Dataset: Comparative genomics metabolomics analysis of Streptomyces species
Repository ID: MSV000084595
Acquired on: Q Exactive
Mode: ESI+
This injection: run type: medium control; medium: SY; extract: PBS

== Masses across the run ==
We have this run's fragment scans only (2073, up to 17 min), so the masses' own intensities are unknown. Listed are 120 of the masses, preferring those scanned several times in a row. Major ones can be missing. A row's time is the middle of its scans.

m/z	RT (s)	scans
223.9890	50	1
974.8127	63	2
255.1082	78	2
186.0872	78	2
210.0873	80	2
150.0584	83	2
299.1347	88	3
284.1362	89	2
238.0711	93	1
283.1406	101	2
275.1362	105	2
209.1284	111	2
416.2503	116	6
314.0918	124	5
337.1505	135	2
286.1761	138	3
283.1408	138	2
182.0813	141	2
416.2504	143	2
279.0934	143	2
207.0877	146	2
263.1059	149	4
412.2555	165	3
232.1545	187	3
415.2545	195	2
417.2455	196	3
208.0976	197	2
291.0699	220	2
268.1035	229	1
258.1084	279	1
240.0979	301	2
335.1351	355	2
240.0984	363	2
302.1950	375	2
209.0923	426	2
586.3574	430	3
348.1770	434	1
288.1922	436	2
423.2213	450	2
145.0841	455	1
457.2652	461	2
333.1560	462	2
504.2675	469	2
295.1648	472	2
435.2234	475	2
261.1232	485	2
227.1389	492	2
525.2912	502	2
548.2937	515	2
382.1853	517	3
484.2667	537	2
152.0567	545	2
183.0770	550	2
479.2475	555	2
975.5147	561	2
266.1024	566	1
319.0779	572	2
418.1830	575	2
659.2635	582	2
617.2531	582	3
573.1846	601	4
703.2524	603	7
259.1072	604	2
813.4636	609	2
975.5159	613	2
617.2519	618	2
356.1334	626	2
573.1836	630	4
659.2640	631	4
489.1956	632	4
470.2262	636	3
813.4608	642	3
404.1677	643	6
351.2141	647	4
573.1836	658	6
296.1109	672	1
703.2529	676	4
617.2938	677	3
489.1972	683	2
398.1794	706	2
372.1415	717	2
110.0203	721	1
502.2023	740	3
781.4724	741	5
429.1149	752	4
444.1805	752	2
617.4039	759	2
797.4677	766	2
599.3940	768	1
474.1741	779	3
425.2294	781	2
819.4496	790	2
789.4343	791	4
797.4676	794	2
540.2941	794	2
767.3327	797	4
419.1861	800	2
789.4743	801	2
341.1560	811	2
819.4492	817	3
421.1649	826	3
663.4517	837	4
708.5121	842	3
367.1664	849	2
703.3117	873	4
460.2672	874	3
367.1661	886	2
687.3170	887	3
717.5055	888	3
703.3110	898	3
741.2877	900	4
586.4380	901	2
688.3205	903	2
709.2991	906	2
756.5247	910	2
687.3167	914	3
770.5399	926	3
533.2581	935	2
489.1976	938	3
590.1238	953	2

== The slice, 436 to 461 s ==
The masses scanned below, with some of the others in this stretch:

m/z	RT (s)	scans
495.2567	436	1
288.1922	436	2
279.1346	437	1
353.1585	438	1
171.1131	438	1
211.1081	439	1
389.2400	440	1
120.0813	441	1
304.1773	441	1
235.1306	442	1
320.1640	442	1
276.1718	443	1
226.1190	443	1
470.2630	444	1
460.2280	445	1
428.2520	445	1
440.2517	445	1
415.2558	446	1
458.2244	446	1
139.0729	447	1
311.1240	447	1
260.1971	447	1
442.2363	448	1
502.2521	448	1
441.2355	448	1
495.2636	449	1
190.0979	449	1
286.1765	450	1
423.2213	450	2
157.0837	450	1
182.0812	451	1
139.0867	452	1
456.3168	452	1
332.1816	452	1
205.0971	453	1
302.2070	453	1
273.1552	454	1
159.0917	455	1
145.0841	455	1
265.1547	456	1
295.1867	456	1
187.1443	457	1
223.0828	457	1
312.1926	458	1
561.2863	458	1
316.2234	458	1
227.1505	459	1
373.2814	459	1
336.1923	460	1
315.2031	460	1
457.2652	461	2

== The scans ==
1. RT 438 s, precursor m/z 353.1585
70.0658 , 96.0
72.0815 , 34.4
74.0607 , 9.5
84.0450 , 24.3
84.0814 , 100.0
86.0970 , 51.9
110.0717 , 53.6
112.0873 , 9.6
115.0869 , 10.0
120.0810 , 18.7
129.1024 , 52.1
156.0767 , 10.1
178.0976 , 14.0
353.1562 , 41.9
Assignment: Low-mass fragments fit 156.0767 C6H10N3O2+, 129.1024 C6H13N2O+, 120.0810 C8H10N+, 115.0869 C5H11N2O+, 112.0873 C5H10N3+, 110.0717 C5H8N3+, 86.0970 C5H12N+, 84.0814 C5H10N+, 84.0450 C4H6NO+, 74.0607 C3H8NO+, 72.0815 C4H10N+, 70.0658 C4H8N+. Often a marker: 120.0810 (phenylalanine immonium), 110.0717 (histidine immonium), 86.0970 (leucine or isoleucine immonium); isomers are possible. Formula: undetermined. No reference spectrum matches.

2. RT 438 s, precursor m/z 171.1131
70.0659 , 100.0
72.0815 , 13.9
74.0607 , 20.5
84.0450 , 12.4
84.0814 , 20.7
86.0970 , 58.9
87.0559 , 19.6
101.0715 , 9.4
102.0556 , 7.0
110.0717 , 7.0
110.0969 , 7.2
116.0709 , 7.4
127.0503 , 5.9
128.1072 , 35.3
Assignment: Composition C8H15N2O2+; not identified further.
Peaks:
  70.0659 = C4H8N+
  72.0815 = C4H10N+ (loss of C4H5NO2)
  74.0607 = C3H8NO+ (loss of C5H7NO)
  84.0450 = C4H6NO+ (loss of C4H9NO)
  84.0814 = C5H10N+ (loss of C3H5NO2)
  86.0970 = C5H12N+ (loss of C3H3NO2)
  87.0559 = C3H7N2O+ (loss of C5H8O)
  101.0715 = C4H9N2O+ (loss of C4H6O)
  102.0556 = C4H8NO2+ (loss of C4H7N)
  110.0969 = C7H12N+ (loss of CH3NO2)
  116.0709 = C5H10NO2+ (loss of C3H5N)
  127.0503 = C5H7N2O2+ (loss of C3H8)
  128.1072 = C7H14NO+ (loss of HNCO)

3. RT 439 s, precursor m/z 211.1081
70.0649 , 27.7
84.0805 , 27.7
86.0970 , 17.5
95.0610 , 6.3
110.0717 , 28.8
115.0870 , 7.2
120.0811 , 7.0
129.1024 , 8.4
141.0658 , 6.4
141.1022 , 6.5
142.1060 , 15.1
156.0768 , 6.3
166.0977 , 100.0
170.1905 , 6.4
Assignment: Best ion formula, uncertain: C10H15N2O3+. This scan alone may not settle the call.

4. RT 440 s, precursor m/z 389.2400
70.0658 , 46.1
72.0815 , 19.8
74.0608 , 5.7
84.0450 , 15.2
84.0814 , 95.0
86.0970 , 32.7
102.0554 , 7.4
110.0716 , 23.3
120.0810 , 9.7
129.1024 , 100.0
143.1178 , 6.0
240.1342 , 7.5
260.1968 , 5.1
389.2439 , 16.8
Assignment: [M+H]+ of C17H32N4O6; a weak lead is Lys-Glu-Ile, CCC(C)C(NC(=O)C(CCC(=O)O)NC(=O)C(N)CCCCN)C(=O)O or something close to it.
Peaks:
  70.0658 = C4H8N+
  72.0815 = C4H10N+
  74.0608 = C3H8NO+
  84.0450 = C4H6NO+
  84.0814 = C5H10N+
  86.0970 = C5H12N+
  102.0554 = C4H8NO2+
  110.0716 = C5H8N3+
  120.0810 = C8H10N+
  129.1024 = C6H13N2O+
  143.1178 = C7H15N2O+
  240.1342 = C11H18N3O3+
  260.1968 = C12H26N3O3+
  389.2439 = C17H33N4O6+ precursor

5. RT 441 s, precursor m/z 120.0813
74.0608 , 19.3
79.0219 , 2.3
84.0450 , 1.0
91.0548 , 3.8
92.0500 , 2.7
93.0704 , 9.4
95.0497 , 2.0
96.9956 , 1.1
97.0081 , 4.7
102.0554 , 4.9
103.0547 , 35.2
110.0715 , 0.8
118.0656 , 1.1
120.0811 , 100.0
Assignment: Composition C8H10N+; not identified further.
Peaks:
  91.0548 = C7H7+ (loss of CH3N)
  92.0500 = C6H6N+ (loss of C2H4)
  93.0704 = C7H9+ (loss of HCN)
  103.0547 = C8H7+ (loss of NH3)
  120.0811 = C8H10N+ precursor

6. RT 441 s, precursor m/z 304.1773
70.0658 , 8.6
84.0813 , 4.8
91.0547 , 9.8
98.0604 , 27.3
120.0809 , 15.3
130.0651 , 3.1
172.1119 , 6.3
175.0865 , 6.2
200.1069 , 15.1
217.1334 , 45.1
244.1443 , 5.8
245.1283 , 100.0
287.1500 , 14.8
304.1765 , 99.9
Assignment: Likely N=C(N)NCCCC1NC(=O)C(Cc2ccccc2)NC1=O or a close isomer (C15H21N5O2, [M+H]+). Likely class: Carboxylic acids and derivatives.
Peaks:
  70.0658 = C4H8N+
  84.0813 = C5H10N+
  91.0547 = C7H7+
  98.0604 = C5H8NO+
  120.0809 = C8H10N+
  172.1119 = C12H14N+
  175.0865 = C10H11N2O+
  200.1069 = C13H14NO+
  217.1334 = C13H17N2O+ (loss of C2H5N3O)
  244.1443 = C14H18N3O+ (loss of CH4N2O)
  245.1283 = C14H17N2O2+ (loss of CH5N3)
  287.1500 = C15H19N4O2+ (loss of NH3)
  304.1765 = C15H22N5O2+ precursor

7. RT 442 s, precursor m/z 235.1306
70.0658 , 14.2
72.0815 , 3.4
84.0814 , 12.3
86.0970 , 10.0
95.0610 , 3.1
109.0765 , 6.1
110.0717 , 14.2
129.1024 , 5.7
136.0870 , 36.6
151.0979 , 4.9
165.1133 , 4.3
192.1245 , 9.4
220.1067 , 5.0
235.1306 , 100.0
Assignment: Best ion formula, uncertain: C10H15N6O+.
Peaks:
  70.0658 = C4H8N+
  72.0815 = C4H10N+
  84.0814 = C5H10N+
  86.0970 = C5H12N+
  95.0610 = C5H7N2+
  109.0765 = C6H9N2+
  110.0717 = C5H8N3+
  129.1024 = C6H13N2O+
  136.0870 = C7H10N3+ (loss of C3H5N3O)
  151.0979 = C7H11N4+ (loss of C3H4N2O)
  165.1133 = C8H13N4+ (loss of C2H2N2O)
  192.1245 = C9H14N5+ (loss of HNCO)
  220.1067 = C9H12N6O+•
  235.1306 = C10H15N6O+ precursor

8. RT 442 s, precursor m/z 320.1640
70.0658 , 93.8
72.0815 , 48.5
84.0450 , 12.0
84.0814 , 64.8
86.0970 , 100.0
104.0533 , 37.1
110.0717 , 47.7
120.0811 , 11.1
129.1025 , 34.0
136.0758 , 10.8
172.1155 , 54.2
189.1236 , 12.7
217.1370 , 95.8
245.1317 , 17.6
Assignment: Mass differences fit C2H5NO2 to 245.1317. Low-mass fragments fit 136.0758 C8H10NO+, 129.1025 C6H13N2O+, 120.0811 C8H10N+, 110.0717 C5H8N3+, 86.0970 C5H12N+, 84.0814 C5H10N+, 84.0450 C4H6NO+, 72.0815 C4H10N+, 70.0658 C4H8N+. Often a marker: 110.0717 (histidine immonium), 86.0970 (leucine or isoleucine immonium), 84.0814 (lysine or pipecolate immonium); isomers are possible. Ranked ion formulas (unconfirmed): C13H26N3O4S+ 0.46. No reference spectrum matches.

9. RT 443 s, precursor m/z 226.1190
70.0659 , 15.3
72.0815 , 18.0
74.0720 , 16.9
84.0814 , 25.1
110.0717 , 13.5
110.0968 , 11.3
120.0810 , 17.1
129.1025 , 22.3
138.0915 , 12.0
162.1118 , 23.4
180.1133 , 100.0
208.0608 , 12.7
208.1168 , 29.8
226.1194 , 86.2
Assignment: C10H16N3O3+; most likely C10H15N3O3 as [M+H]+. No structure assigned.
Peaks:
  70.0659 = C4H8N+
  72.0815 = C4H10N+
  84.0814 = C5H10N+
  110.0717 = C5H8N3+
  110.0968 = C7H12N+
  120.0810 = C8H10N+
  129.1025 = C6H13N2O+ (loss of C4H3NO2)
  138.0915 = C8H12NO+ (loss of C2H4N2O2)
  180.1133 = C9H14N3O+ (loss of CH2O2)
  226.1194 = C10H16N3O3+ precursor

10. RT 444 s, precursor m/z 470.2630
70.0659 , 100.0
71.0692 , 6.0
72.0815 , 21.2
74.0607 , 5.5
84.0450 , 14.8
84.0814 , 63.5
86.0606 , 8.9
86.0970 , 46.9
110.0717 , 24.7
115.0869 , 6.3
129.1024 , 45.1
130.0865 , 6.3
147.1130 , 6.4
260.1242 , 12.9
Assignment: C21H36N5O7+; most likely C21H35N5O7 as [M+H]+. No structure assigned.
Peaks:
  70.0659 = C4H8N+
  72.0815 = C4H10N+
  74.0607 = C3H8NO+
  84.0450 = C4H6NO+
  84.0814 = C5H10N+
  86.0606 = C4H8NO+
  86.0970 = C5H12N+
  110.0717 = C5H8N3+
  115.0869 = C5H11N2O+
  129.1024 = C6H13N2O+
  130.0865 = C6H12NO2+
  147.1130 = C6H15N2O2+
  260.1242 = C10H18N3O5+

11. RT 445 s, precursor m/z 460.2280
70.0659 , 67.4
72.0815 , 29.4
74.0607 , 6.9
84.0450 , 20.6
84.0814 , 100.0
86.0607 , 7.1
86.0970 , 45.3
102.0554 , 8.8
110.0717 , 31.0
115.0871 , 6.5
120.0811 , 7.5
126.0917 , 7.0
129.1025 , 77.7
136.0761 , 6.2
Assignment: Low-mass fragments fit 136.0761 C8H10NO+, 129.1025 C6H13N2O+, 126.0917 C7H12NO+, 120.0811 C8H10N+, 115.0871 C5H11N2O+, 110.0717 C5H8N3+, 102.0554 C4H8NO2+, 86.0970 C5H12N+, 86.0607 C4H8NO+, 84.0814 C5H10N+, 84.0450 C4H6NO+, 74.0607 C3H8NO+, 72.0815 C4H10N+, 70.0659 C4H8N+. Often a marker: 110.0717 (histidine immonium), 86.0970 (leucine or isoleucine immonium), 84.0814 (lysine or pipecolate immonium); isomers are possible. Ranked ion formulas (unconfirmed): C20H34N3O9+ 0.14. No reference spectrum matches.

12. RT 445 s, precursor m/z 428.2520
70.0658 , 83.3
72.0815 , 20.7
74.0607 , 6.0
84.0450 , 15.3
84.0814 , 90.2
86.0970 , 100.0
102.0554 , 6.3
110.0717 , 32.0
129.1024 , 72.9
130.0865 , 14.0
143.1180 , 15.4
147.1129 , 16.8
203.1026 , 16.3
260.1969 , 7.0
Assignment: Low-mass fragments fit 147.1129 C6H15N2O2+, 143.1180 C7H15N2O+, 130.0865 C6H12NO2+, 129.1024 C6H13N2O+, 110.0717 C5H8N3+, 102.0554 C4H8NO2+, 86.0970 C5H12N+, 84.0814 C5H10N+, 84.0450 C4H6NO+, 74.0607 C3H8NO+, 72.0815 C4H10N+, 70.0658 C4H8N+. Often a marker: 110.0717 (histidine immonium), 86.0970 (leucine or isoleucine immonium), 84.0814 (lysine or pipecolate immonium); isomers are possible. Ranked ion formulas (unconfirmed): C22H35N3NaO4+ 0.09. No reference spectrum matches.

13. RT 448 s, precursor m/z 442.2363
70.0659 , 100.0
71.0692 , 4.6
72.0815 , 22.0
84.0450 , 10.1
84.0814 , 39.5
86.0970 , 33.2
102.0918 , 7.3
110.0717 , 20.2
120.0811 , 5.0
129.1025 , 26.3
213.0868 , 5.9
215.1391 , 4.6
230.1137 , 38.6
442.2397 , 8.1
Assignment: Low-mass fragments fit 129.1025 C6H13N2O+, 110.0717 C5H8N3+, 102.0918 C5H12NO+, 86.0970 C5H12N+, 84.0814 C5H10N+, 84.0450 C4H6NO+, 72.0815 C4H10N+, 70.0659 C4H8N+. Often a marker: 110.0717 (histidine immonium), 86.0970 (leucine or isoleucine immonium), 84.0814 (lysine or pipecolate immonium); isomers are possible. Ranked ion formulas (unconfirmed): C21H36N3O5S+ 0.15. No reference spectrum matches.

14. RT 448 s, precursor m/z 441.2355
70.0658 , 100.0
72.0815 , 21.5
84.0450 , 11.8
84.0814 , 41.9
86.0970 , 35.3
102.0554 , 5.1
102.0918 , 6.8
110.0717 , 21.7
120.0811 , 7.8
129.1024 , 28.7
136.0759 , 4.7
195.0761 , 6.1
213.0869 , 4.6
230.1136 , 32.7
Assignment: C20H33N4O7+; most likely C20H32N4O7 as [M+H]+. No structure assigned. This scan alone may not settle the call.
Peaks:
  70.0658 = C4H8N+
  72.0815 = C4H10N+
  84.0450 = C4H6NO+
  84.0814 = C5H10N+
  86.0970 = C5H12N+
  102.0554 = C4H8NO2+
  102.0918 = C5H12NO+
  110.0717 = C5H8N3+
  120.0811 = C8H10N+
  129.1024 = C6H13N2O+
  136.0759 = C8H10NO+
  195.0761 = C9H11N2O3+
  213.0869 = C9H13N2O4+
  230.1136 = C9H16N3O4+

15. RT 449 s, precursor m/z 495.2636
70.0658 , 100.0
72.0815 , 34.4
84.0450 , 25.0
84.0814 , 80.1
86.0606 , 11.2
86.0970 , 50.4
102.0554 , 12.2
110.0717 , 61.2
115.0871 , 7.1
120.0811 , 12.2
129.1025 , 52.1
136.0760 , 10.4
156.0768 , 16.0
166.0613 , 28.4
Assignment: Low-mass fragments fit 156.0768 C6H10N3O2+, 136.0760 C8H10NO+, 129.1025 C6H13N2O+, 120.0811 C8H10N+, 115.0871 C5H11N2O+, 110.0717 C5H8N3+, 102.0554 C4H8NO2+, 86.0970 C5H12N+, 86.0606 C4H8NO+, 84.0814 C5H10N+, 84.0450 C4H6NO+, 72.0815 C4H10N+, 70.0658 C4H8N+. Often a marker: 110.0717 (histidine immonium), 86.0970 (leucine or isoleucine immonium), 84.0814 (lysine or pipecolate immonium); isomers are possible. Ranked ion formulas (unconfirmed): C24H39N4O5S+ 0.17. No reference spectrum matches.

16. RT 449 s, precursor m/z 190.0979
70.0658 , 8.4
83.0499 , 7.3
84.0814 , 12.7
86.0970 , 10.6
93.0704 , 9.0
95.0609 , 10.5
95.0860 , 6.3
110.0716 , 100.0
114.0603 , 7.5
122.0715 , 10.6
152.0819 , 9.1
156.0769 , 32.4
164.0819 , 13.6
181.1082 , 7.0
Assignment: Low-mass fragments fit 122.0715 C6H8N3+, 110.0716 C5H8N3+, 95.0860 C7H11+, 95.0609 C5H7N2+, 93.0704 C7H9+, 86.0970 C5H12N+, 84.0814 C5H10N+, 83.0499 C5H7O+, 70.0658 C4H8N+. Often a marker: 110.0716 (histidine immonium); isomers are possible. Formula: undetermined. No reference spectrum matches.

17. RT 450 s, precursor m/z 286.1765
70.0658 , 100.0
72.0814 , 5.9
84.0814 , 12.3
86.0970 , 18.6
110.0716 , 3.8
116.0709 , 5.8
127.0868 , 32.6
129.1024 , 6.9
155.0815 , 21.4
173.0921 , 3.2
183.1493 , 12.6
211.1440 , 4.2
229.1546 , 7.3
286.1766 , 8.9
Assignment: C13H24N3O4+; most likely C13H23N3O4 as [M+H]+. No structure assigned.
Peaks:
  70.0658 = C4H8N+
  72.0814 = C4H10N+
  84.0814 = C5H10N+
  86.0970 = C5H12N+
  116.0709 = C5H10NO2+
  127.0868 = C6H11N2O+
  129.1024 = C6H13N2O+
  155.0815 = C7H11N2O2+
  183.1493 = C10H19N2O+
  211.1440 = C11H19N2O2+ (loss of C2H5NO2)
  229.1546 = C11H21N2O3+ (loss of C2H3NO)
  286.1766 = C13H24N3O4+ precursor
Chance of each structure for C13H23N3O4 [M+H]+:
  Gly-Pro-Ile, CCC(C)C(NC(=O)C1CCCN1C(=O)CN)C(=O)O (16%)
  Gly-Pro-Leu, CC(C)CC(NC(=O)C1CCCN1C(=O)CN)C(=O)O (10%)
  not listed (74%)

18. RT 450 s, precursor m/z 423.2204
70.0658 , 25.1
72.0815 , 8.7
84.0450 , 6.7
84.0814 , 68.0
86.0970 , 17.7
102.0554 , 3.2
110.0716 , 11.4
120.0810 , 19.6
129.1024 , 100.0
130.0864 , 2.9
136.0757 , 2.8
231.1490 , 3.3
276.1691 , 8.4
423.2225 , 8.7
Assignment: Best ion formula, uncertain: C18H32N4NaO6+. This ion alone may not settle the call.
Peaks:
  70.0658 = C4H8N+
  72.0815 = C4H10N+
  84.0450 = C4H6NO+
  84.0814 = C5H10N+
  86.0970 = C5H12N+
  110.0716 = C5H8N3+
  120.0810 = C8H10N+
  129.1024 = C6H13N2O+
  276.1691 = C13H23N3NaO2+
  423.2225 = C18H32N4NaO6+ precursor

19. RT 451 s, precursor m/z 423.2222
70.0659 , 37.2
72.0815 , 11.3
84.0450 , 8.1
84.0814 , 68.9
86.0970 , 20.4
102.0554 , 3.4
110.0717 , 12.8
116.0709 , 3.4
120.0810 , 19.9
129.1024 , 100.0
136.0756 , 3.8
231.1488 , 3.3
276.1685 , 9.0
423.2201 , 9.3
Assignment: [M+H]+ of C20H30N4O6; a weak lead is glutamylphenylalanyllysine, NCCCCC(NC(=O)C(Cc1ccccc1)NC(=O)C(N)CCC(=O)O)C(=O)O or something close to it.
Peaks:
  70.0659 = C4H8N+
  72.0815 = C4H10N+
  84.0450 = C4H6NO+
  84.0814 = C5H10N+
  86.0970 = C5H12N+
  110.0717 = C5H8N3+
  120.0810 = C8H10N+
  129.1024 = C6H13N2O+
  423.2201 = C20H31N4O6+ precursor

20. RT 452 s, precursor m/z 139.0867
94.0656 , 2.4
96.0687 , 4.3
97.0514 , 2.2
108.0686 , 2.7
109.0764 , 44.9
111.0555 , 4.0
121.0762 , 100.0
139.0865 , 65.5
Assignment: C7H11N2O+; most likely C7H10N2O as [M+H]+. No structure assigned.
Peaks:
  109.0764 = C6H9N2+ (loss of CH2O)
  111.0555 = C5H7N2O+ (loss of C2H4)
  121.0762 = C7H9N2+ (loss of H2O)
  139.0865 = C7H11N2O+ precursor
Chance of each structure for C7H10N2O [M+H]+:
  2-(3-methylpyrazin-2-yl)ethanol, Cc1nccnc1CCO (30%)
  2-(6-methylpyrazin-2-yl)ethanol, Cc1cncc(CCO)n1 (21%)
  2-(5-methylpyrazin-2-yl)ethanol, Cc1cnc(CCO)cn1 (5%)
  3-(2-methyl-1H-imidazol-5-yl)prop-2-en-1-ol, Cc1ncc(C=CCO)[nH]1 (3%)
  not listed (41%)

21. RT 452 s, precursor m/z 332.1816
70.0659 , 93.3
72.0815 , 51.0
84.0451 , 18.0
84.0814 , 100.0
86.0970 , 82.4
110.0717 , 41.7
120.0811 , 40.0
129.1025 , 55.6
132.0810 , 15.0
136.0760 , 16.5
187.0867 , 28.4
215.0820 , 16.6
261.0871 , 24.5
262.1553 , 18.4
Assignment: C14H26N3O6+; most likely C14H25N3O6 as [M+H]+. No structure assigned.
Peaks:
  70.0659 = C4H8N+
  72.0815 = C4H10N+
  84.0451 = C4H6NO+
  84.0814 = C5H10N+
  86.0970 = C5H12N+
  110.0717 = C5H8N3+
  120.0811 = C8H10N+
  129.1025 = C6H13N2O+
  132.0810 = C9H10N+
  136.0760 = C8H10NO+
  187.0867 = C11H11N2O+
  215.0820 = C12H11N2O2+

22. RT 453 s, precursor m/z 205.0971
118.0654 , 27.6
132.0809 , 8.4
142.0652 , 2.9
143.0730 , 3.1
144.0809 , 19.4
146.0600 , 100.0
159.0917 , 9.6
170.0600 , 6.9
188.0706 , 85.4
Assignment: Tryptophan, C11H12N2O2, [M+H]+, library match (level 2). SMILES NC(Cc1c[nH]c2ccccc12)C(=O)O The isomer O=C(O)CNCc1c[nH]c2ccccc12 fits about as well. Class: Organoheterocyclic compounds > Indoles and derivatives.
Peaks:
  118.0654 = C8H8N+ (loss of C3H5NO2)
  132.0809 = C9H10N+ (loss of C2H3NO2)
  142.0652 = C10H8N+ (loss of CH5NO2)
  144.0809 = C10H10N+ (loss of CH3NO2)
  146.0600 = C9H8NO+ (loss of C2H5NO)
  159.0917 = C10H11N2+ (loss of CH2O2)
  170.0600 = C11H8NO+ (loss of H2O + NH3)
  188.0706 = C11H10NO2+ (loss of NH3)

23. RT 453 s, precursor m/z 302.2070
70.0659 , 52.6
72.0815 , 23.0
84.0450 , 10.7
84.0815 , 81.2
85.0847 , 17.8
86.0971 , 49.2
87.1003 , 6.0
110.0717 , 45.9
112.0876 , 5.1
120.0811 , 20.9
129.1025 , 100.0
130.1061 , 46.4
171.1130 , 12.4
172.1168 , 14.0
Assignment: C14H28N3O4+; most likely C14H27N3O4 as [M+H]+. No structure assigned.
Peaks:
  70.0659 = C4H8N+
  72.0815 = C4H10N+
  84.0450 = C4H6NO+
  84.0815 = C5H10N+
  86.0971 = C5H12N+
  110.0717 = C5H8N3+
  112.0876 = C5H10N3+
  120.0811 = C8H10N+
  129.1025 = C6H13N2O+
  171.1130 = C8H15N2O2+

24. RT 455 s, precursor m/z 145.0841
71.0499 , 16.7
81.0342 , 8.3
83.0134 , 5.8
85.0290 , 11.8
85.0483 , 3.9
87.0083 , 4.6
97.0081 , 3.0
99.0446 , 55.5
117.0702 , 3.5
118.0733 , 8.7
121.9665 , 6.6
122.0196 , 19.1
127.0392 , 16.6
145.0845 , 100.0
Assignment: Mass differences fit HCN to 118.0733. Low-mass fragments fit 99.0446 C5H7O2+, 85.0290 C4H5O2+, 71.0499 C4H7O+. Formula: undetermined. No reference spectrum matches.

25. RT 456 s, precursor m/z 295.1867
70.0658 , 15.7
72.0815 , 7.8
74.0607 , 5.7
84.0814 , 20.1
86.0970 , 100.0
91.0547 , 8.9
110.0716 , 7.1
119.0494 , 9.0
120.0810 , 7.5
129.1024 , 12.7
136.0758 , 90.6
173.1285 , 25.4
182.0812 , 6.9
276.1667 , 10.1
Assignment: Low-mass fragments fit 173.1285 C8H17N2O2+, 129.1024 C6H13N2O+, 110.0716 C5H8N3+, 91.0547 C7H7+, 86.0970 C5H12N+, 84.0814 C5H10N+, 74.0607 C3H8NO+, 72.0815 C4H10N+, 70.0658 C4H8N+. Often a marker: 86.0970 (leucine or isoleucine immonium), 84.0814 (lysine or pipecolate immonium), 70.0658 (proline immonium); isomers are possible. Ranked ion formulas (unconfirmed): C12H27N2O6+ 0.24. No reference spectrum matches.

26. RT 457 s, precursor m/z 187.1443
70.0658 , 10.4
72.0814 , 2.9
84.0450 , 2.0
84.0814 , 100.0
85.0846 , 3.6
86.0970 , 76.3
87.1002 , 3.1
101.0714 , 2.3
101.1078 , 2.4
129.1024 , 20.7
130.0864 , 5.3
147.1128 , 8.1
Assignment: C9H19N2O2+; most likely C9H18N2O2 as [M+H]+. No structure assigned.
Peaks:
  70.0658 = C4H8N+
  84.0814 = C5H10N+
  86.0970 = C5H12N+
  129.1024 = C6H13N2O+ (loss of C3H6O)
  130.0864 = C6H12NO2+ (loss of C3H7N)
  147.1128 = C6H15N2O2+ (loss of C3H4)

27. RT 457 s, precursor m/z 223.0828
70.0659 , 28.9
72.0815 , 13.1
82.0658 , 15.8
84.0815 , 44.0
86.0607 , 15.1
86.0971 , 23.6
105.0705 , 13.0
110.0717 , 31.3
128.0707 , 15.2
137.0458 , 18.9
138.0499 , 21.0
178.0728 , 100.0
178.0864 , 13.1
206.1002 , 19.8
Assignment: Low-mass fragments fit 137.0458 C5H5N4O+, 128.0707 C6H10NO2+, 110.0717 C5H8N3+, 105.0705 C8H9+, 86.0607 C4H8NO+, 84.0815 C5H10N+, 82.0658 C5H8N+, 72.0815 C4H10N+, 70.0659 C4H8N+. Often a marker: 110.0717 (histidine immonium), 84.0815 (lysine or pipecolate immonium), 70.0659 (proline immonium); isomers are possible. Formula: undetermined. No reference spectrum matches.

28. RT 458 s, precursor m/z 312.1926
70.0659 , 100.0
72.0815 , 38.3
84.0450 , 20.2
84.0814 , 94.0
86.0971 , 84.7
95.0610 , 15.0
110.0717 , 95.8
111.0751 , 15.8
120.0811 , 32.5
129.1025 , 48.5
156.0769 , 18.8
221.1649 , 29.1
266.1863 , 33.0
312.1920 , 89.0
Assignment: C15H26N3O4+; most likely C15H25N3O4 as [M+H]+. No structure assigned. This scan alone may not settle the call.
Peaks:
  70.0659 = C4H8N+
  72.0815 = C4H10N+
  84.0450 = C4H6NO+
  84.0814 = C5H10N+
  86.0971 = C5H12N+
  95.0610 = C5H7N2+
  110.0717 = C5H8N3+
  120.0811 = C8H10N+
  129.1025 = C6H13N2O+
  156.0769 = C6H10N3O2+
  221.1649 = C13H21N2O+ (loss of C2H5NO3)
  266.1863 = C14H24N3O2+ (loss of CH2O2)
  312.1920 = C15H26N3O4+ precursor

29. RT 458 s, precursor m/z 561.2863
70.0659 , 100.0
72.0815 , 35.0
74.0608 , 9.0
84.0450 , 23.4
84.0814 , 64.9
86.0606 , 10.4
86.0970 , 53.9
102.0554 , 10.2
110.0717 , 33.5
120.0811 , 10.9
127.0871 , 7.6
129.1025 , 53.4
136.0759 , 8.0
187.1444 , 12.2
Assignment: Low-mass fragments fit 136.0759 C8H10NO+, 129.1025 C6H13N2O+, 127.0871 C6H11N2O+, 120.0811 C8H10N+, 110.0717 C5H8N3+, 102.0554 C4H8NO2+, 86.0970 C5H12N+, 86.0606 C4H8NO+, 84.0814 C5H10N+, 84.0450 C4H6NO+, 74.0608 C3H8NO+, 72.0815 C4H10N+, 70.0659 C4H8N+. Often a marker: 110.0717 (histidine immonium), 86.0970 (leucine or isoleucine immonium), 84.0814 (lysine or pipecolate immonium); isomers are possible. Ranked ion formulas (unconfirmed): C35H37N4O3+ 0.12. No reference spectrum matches.

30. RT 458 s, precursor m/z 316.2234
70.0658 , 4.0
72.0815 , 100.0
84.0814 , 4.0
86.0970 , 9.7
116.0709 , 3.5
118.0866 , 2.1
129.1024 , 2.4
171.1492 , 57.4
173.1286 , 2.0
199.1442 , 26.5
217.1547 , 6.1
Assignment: Likely CC(C)C(N)C(=O)NC(C(=O)NC(C(=O)O)C(C)C)C(C)C or a close isomer (C15H29N3O4, [M+H]+).
Peaks:
  72.0815 = C4H10N+
  84.0814 = C5H10N+
  86.0970 = C5H12N+
  171.1492 = C9H19N2O+
  199.1442 = C10H19N2O2+
  217.1547 = C10H21N2O3+ (loss of C5H9NO)

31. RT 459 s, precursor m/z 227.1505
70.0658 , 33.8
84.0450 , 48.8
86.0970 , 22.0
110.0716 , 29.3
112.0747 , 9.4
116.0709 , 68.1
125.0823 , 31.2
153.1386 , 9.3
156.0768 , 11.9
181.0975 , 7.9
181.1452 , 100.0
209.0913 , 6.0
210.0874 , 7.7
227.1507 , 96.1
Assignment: Best ion formula, uncertain: C10H19N4O2+. Likely class: Carboxylic acids and derivatives.
Peaks:
  70.0658 = C4H8N+
  84.0450 = C4H6NO+
  86.0970 = C5H12N+
  110.0716 = C5H8N3+
  116.0709 = C5H10NO2+
  125.0823 = C5H9N4+
  153.1386 = C9H17N2+ (loss of CH2N2O2)
  156.0768 = C6H10N3O2+ (loss of C4H9N)
  181.0975 = C9H13N2O2+ (loss of CH6N2)
  181.1452 = C9H17N4+ (loss of CH2O2)
  227.1507 = C10H19N4O2+ precursor

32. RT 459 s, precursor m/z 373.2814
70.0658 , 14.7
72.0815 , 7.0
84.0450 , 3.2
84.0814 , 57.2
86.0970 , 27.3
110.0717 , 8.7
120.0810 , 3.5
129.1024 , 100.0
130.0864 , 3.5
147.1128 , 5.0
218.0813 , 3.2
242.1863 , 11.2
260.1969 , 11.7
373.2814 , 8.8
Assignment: Elutes with scan 26, and together they fit one molecule, C9H18N2O2, as [M+H]+ there and [2M+H]+ here. From this scan alone: [M+H]+ of C18H36N4O4; a weak lead is Lys-Ile-Leu, CCC(C)C(NC(=O)C(N)CCCCN)C(=O)NC(CC(C)C)C(=O)O or something close to it. Likely class: Polypeptides.
Peaks:
  70.0658 = C4H8N+
  72.0815 = C4H10N+
  84.0814 = C5H10N+
  86.0970 = C5H12N+
  110.0717 = C5H8N3+
  129.1024 = C6H13N2O+
  147.1128 = C6H15N2O2+
  242.1863 = C12H24N3O2+
  260.1969 = C12H26N3O3+
  373.2814 = C18H37N4O4+ precursor

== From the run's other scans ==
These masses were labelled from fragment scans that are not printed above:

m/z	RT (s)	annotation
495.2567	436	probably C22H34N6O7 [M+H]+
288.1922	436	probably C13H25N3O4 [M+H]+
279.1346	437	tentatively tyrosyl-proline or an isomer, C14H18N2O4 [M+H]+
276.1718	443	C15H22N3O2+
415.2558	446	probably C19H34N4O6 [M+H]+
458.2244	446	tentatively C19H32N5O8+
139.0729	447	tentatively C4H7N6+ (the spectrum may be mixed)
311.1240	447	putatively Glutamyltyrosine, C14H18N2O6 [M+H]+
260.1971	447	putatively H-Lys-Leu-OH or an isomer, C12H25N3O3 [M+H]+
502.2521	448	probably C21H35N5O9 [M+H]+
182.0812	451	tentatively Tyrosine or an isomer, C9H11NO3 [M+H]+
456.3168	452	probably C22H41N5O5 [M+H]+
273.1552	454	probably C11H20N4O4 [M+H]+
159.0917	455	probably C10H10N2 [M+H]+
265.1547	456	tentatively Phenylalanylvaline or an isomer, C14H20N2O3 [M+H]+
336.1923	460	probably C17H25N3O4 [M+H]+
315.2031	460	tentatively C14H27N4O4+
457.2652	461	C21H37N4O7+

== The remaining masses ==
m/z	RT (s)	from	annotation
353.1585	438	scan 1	unassigned
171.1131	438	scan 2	C8H15N2O2+
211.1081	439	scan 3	tentatively C10H15N2O3+
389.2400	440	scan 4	tentatively Lys-Glu-Ile or an isomer, C17H32N4O6 [M+H]+
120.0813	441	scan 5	C8H10N+
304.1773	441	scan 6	likely N=C(N)NCCCC1NC(=O)C(Cc2ccccc2)NC1=O or an isomer, C15H21N5O2 [M+H]+
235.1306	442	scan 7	tentatively C10H15N6O+
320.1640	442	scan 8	unassigned
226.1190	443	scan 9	probably C10H15N3O3 [M+H]+
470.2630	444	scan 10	probably C21H35N5O7 [M+H]+
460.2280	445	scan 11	unassigned
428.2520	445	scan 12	unassigned
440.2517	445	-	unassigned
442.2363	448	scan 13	unassigned
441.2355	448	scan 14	probably C20H32N4O7 [M+H]+
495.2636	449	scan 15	unassigned
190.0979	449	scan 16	unassigned
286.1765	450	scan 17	probably C13H23N3O4 [M+H]+
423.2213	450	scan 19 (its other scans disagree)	tentatively glutamylphenylalanyllysine or an isomer, C20H30N4O6 [M+H]+
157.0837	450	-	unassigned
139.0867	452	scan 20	probably C7H10N2O [M+H]+
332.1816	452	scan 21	probably C14H25N3O6 [M+H]+
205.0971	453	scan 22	putatively Tryptophan or an isomer, C11H12N2O2 [M+H]+
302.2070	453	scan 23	probably C14H27N3O4 [M+H]+
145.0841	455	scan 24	unassigned
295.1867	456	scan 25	unassigned
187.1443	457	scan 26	probably C9H18N2O2 [M+H]+
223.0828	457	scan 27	unassigned
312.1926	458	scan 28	probably C15H25N3O4 [M+H]+
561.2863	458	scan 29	unassigned
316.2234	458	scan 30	likely CC(C)C(N)C(=O)NC(C(=O)NC(C(=O)O)C(C)C)C(C)C or an isomer, C15H29N3O4 [M+H]+
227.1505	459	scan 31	tentatively C10H19N4O2+
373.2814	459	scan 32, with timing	tentatively Lys-Ile-Leu or an isomer, C18H36N4O4 [M+H]+, though it may just be [2M+H]+ of the molecule that gives 187.1443 (C9H18N2O2)